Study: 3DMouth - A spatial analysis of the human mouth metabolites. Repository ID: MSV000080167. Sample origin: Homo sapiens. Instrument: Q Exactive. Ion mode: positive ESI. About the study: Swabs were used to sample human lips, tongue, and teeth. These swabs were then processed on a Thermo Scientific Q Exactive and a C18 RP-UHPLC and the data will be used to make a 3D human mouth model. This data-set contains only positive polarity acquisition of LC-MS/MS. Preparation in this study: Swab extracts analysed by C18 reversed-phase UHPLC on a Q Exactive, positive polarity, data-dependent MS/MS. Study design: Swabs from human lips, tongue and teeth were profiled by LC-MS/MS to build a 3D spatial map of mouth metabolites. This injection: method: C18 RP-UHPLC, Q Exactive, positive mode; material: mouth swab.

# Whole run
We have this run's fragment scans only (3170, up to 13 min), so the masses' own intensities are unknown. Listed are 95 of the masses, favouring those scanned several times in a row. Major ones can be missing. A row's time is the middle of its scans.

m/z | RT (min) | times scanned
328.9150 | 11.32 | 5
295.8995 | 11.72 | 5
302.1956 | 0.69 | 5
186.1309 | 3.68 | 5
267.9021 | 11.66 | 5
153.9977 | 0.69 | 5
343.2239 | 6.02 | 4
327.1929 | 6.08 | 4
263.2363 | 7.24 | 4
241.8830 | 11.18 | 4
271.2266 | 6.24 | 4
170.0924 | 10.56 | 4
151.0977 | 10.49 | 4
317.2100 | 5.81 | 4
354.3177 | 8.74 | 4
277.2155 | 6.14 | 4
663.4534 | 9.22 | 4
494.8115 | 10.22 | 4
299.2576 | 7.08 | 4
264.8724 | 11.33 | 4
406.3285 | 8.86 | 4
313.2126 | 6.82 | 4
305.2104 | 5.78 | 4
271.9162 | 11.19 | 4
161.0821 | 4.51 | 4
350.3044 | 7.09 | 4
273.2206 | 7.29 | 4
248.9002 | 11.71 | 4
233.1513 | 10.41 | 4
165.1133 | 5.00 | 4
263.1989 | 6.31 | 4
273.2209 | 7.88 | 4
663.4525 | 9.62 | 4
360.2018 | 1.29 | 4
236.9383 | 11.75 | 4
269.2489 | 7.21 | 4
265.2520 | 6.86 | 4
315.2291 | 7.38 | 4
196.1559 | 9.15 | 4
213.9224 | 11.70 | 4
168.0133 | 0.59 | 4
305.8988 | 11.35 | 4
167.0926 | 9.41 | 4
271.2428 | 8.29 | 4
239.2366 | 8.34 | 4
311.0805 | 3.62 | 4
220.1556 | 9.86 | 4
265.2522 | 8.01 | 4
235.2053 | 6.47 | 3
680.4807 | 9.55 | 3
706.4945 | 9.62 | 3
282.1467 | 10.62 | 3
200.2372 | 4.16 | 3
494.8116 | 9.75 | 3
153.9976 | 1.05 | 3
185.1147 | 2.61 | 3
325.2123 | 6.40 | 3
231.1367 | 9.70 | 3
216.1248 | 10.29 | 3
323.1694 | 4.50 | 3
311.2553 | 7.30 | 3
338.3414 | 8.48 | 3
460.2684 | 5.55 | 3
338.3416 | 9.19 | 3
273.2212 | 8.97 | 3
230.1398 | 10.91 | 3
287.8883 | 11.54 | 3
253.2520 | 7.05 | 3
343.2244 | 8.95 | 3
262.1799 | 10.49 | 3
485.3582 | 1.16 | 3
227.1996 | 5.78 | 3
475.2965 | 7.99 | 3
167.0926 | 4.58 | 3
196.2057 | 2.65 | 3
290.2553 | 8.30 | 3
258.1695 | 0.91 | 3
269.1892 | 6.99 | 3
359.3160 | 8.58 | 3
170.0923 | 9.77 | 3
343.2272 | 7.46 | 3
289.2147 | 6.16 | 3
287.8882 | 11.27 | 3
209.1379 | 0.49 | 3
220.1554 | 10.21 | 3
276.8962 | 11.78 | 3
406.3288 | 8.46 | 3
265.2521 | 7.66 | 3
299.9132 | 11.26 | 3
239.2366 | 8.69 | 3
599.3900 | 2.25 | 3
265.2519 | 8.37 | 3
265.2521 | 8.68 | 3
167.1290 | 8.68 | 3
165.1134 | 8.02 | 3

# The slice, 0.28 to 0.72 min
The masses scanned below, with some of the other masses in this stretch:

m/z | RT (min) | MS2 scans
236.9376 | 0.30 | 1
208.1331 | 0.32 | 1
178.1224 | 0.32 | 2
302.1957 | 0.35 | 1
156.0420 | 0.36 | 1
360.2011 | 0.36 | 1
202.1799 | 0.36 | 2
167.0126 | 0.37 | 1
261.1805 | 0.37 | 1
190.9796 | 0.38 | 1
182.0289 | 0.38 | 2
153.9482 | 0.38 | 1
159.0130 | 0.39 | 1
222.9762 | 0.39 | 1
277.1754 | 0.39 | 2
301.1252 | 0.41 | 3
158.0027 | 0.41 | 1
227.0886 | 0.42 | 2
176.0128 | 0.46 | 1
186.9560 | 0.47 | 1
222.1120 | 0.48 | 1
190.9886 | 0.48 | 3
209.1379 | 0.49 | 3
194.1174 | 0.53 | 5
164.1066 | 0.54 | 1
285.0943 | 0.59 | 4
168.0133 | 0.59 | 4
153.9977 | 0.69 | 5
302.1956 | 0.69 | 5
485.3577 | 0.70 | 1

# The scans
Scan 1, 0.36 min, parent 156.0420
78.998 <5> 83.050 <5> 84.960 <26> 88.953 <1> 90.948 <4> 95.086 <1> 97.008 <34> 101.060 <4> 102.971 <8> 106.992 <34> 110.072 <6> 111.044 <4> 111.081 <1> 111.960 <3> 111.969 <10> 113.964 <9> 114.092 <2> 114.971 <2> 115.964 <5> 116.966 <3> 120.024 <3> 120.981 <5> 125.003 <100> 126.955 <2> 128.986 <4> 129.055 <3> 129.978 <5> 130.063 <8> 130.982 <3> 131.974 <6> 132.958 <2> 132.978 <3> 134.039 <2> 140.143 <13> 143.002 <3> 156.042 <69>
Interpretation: By mass alone: 83.050 C5H7O+. No formula scored well. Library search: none.

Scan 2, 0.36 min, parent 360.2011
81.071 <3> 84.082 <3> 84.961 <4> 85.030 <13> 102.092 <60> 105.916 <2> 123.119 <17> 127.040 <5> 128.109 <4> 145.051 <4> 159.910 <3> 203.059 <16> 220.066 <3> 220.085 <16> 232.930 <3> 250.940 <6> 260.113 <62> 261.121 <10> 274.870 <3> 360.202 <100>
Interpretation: Ion formula probably C17H30NO7+. This scan alone may not settle the call.
Assigned peaks: m/z 360.202 C17H30NO7+ (precursor) | m/z 260.113 C11H18NO6+ (loss of C6H12O) | m/z 145.051 C6H9O4+ | m/z 127.040 C6H7O3+ | m/z 102.092 C5H12NO+ | m/z 81.071 C6H9+

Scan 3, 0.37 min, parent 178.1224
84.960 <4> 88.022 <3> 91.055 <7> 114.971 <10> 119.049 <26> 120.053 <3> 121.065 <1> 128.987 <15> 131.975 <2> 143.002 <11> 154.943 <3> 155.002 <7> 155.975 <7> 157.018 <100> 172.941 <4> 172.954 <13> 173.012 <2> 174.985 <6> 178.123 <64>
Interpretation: Ion formula C11H16NO+; adduct and structure open. This scan alone may not settle the call. Some main peaks are unassigned, so the spectrum may be mixed.

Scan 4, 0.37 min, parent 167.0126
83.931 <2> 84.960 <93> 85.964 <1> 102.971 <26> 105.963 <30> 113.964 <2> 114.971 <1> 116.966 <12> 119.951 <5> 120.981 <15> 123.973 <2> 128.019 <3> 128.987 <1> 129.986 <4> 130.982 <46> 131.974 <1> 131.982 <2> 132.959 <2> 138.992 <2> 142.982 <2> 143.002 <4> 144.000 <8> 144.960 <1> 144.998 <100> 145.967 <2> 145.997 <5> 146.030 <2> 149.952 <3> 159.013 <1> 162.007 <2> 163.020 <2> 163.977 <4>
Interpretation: Reads as inorganic or metal-containing ion. This scan alone may not settle the call.

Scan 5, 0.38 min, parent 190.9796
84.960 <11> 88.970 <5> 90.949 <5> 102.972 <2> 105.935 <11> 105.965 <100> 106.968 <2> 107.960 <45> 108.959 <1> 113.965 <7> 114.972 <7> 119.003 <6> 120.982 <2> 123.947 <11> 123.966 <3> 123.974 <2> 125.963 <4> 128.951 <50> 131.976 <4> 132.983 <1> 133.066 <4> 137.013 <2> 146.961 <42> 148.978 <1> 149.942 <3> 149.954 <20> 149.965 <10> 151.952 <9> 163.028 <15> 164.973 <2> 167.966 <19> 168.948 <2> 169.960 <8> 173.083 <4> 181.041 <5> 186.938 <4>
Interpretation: Reads as inorganic or metal-containing ion.

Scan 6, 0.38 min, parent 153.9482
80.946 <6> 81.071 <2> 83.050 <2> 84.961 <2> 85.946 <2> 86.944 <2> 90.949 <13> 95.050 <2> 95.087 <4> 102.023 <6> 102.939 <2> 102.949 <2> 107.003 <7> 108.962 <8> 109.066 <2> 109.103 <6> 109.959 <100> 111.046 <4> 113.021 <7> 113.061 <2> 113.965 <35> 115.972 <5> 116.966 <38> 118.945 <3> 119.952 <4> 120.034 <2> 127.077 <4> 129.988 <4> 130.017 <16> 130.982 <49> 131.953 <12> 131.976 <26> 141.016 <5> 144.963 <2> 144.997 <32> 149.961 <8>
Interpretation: Reads as inorganic or metal-containing ion.

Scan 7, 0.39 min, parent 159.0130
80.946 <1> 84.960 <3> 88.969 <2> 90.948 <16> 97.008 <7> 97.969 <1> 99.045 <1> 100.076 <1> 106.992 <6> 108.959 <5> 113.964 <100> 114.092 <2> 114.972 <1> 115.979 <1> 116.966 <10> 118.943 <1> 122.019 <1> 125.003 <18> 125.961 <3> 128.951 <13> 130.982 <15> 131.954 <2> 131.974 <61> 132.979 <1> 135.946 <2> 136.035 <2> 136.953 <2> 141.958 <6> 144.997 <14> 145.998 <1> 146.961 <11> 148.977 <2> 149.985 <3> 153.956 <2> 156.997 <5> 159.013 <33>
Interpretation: Reads as inorganic or metal-containing ion.

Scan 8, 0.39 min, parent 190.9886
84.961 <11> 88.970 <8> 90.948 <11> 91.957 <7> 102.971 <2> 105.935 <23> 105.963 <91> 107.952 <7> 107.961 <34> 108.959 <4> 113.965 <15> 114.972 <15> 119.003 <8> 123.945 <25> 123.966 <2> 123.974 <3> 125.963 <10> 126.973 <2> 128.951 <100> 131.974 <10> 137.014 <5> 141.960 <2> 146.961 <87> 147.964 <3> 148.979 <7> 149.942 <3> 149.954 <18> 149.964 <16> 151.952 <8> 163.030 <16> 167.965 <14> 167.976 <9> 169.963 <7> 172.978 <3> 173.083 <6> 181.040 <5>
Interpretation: Reads as inorganic or metal-containing ion.

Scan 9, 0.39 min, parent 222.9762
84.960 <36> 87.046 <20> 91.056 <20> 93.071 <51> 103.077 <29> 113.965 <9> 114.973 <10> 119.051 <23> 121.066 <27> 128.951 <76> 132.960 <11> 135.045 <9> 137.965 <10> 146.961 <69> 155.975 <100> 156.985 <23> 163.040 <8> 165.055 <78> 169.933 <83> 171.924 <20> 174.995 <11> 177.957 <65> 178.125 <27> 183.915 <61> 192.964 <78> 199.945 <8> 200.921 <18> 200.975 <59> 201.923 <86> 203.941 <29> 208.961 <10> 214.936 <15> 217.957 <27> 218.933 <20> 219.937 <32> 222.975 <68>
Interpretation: Reads as inorganic or metal-containing ion.

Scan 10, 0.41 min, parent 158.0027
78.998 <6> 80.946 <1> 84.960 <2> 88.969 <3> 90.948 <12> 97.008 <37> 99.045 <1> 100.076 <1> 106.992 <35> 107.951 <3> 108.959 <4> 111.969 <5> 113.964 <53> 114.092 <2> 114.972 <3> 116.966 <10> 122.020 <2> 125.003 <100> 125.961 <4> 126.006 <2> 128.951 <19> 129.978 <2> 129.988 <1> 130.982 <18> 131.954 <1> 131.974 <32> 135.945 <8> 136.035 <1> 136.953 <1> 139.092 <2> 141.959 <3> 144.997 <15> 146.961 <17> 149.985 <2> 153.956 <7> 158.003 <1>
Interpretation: Reads as inorganic or metal-containing ion.

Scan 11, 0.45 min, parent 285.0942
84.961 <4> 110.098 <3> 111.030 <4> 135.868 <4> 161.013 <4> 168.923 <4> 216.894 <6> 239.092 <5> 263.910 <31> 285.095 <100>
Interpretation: Ion formula C11H18NaO7+; adduct and structure open. Another ion of the same compound would help confirm this.

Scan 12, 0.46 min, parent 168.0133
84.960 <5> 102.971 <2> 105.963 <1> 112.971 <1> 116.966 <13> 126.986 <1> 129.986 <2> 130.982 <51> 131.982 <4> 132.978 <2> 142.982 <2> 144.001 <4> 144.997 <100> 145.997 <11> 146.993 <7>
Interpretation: Reads as inorganic or metal-containing ion. This scan alone may not settle the call.

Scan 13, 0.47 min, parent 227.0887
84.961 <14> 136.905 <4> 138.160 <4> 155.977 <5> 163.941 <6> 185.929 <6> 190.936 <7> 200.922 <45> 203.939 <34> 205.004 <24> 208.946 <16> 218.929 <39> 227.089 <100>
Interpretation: Reads as inorganic or metal-containing ion. This scan alone may not settle the call.

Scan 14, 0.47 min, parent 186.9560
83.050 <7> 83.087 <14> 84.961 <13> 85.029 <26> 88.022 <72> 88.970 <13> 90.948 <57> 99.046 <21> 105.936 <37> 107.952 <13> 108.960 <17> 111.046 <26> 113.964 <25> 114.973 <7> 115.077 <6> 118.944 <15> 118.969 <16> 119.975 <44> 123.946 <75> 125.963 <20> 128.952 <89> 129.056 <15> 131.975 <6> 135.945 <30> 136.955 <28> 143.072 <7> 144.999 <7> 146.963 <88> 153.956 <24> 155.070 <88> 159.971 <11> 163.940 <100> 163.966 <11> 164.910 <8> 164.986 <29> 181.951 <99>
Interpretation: Reads as inorganic or metal-containing ion.

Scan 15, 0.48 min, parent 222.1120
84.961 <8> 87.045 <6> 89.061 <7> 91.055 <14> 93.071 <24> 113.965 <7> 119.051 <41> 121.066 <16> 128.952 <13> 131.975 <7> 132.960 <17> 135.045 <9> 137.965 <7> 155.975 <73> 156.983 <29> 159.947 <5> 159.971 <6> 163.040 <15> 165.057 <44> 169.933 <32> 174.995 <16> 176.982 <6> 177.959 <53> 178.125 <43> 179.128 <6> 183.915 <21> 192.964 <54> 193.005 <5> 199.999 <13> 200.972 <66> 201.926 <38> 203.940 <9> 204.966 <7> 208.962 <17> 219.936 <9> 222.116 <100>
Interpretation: Mass differences fit C3H9N to 163.040, C5H7NO3 to 93.071. By mass alone: 91.055 C7H7+. Commonly read as 91.055 (benzyl or tropylium), though other structures fit. No formula scored well. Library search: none.

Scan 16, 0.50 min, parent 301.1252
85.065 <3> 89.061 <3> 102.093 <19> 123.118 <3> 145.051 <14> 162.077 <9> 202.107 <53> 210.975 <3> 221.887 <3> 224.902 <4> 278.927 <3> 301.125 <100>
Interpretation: Ion formula probably C10H17N6O5+. Another ion of the same compound would help confirm this.
Assigned peaks: m/z 301.125 C10H17N6O5+ (precursor) | m/z 145.051 C7H5N4+ | m/z 89.061 C4H9O2+ | m/z 85.065 C5H9O+

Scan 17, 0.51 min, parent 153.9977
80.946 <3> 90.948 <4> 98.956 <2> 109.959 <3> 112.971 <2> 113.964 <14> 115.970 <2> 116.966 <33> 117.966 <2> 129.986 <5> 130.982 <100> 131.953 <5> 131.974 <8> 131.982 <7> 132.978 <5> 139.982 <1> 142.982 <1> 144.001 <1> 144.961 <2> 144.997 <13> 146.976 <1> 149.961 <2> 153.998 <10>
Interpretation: Reads as inorganic or metal-containing ion.

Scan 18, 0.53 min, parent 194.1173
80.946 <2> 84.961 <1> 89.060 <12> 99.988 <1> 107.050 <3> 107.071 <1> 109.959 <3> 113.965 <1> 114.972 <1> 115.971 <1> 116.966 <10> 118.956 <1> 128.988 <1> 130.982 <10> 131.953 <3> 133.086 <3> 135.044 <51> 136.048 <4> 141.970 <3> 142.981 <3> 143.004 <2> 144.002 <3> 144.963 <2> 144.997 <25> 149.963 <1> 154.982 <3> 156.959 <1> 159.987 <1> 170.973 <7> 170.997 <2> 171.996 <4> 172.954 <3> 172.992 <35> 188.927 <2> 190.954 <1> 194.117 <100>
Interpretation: Ion formula probably C11H16NO2+.

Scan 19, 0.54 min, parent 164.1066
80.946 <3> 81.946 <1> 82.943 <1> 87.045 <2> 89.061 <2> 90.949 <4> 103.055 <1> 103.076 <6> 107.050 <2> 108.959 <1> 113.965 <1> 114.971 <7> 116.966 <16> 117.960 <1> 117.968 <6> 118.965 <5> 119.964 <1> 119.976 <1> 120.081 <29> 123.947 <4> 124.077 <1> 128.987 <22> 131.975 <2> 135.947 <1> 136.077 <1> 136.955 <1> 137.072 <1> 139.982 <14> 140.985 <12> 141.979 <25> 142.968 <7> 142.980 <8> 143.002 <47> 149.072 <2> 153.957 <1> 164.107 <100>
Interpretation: Ion formula probably C10H14NO+. This spectrum alone may not be enough to confirm it. Some main peaks are unassigned, so the spectrum may be mixed.

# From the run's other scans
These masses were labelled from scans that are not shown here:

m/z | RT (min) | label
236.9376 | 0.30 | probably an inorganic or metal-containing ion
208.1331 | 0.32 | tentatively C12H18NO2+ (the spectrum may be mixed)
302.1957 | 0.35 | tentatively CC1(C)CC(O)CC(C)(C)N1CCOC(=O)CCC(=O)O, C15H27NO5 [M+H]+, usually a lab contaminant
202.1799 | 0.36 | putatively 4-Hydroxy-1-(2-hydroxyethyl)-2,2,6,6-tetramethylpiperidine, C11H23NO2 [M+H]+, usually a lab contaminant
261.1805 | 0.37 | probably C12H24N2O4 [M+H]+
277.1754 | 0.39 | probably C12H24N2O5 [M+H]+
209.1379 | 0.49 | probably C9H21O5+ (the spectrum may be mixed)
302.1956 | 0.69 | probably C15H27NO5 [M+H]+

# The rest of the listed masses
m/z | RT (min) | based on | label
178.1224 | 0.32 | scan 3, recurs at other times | probably C11H16NO+ (the spectrum may be mixed) (perhaps background, or a peak's tail)
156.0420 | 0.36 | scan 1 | no label
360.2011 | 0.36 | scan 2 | tentatively C17H30NO7+
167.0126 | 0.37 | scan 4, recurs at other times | probably an inorganic or metal-containing ion (perhaps background, or a peak's tail)
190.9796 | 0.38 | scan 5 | probably an inorganic or metal-containing ion
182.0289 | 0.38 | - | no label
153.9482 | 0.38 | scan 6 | probably an inorganic or metal-containing ion
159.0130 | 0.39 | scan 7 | probably an inorganic or metal-containing ion
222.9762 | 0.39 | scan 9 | probably an inorganic or metal-containing ion
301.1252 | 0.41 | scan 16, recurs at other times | tentatively C10H17N6O5+ (perhaps background, or a peak's tail)
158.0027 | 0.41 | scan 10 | probably an inorganic or metal-containing ion
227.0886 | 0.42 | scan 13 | probably an inorganic or metal-containing ion
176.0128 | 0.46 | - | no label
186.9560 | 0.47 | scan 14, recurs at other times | probably an inorganic or metal-containing ion (perhaps background, or a peak's tail)
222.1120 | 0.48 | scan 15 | no label
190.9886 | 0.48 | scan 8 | probably an inorganic or metal-containing ion
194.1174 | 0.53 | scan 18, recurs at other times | tentatively C11H16NO2+ (perhaps background, or a peak's tail)
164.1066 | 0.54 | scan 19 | tentatively C10H14NO+ (the spectrum may be mixed)
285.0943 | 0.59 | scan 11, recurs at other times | probably C11H18NaO7+ (perhaps background, or a peak's tail)
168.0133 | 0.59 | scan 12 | probably an inorganic or metal-containing ion
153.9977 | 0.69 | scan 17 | probably an inorganic or metal-containing ion
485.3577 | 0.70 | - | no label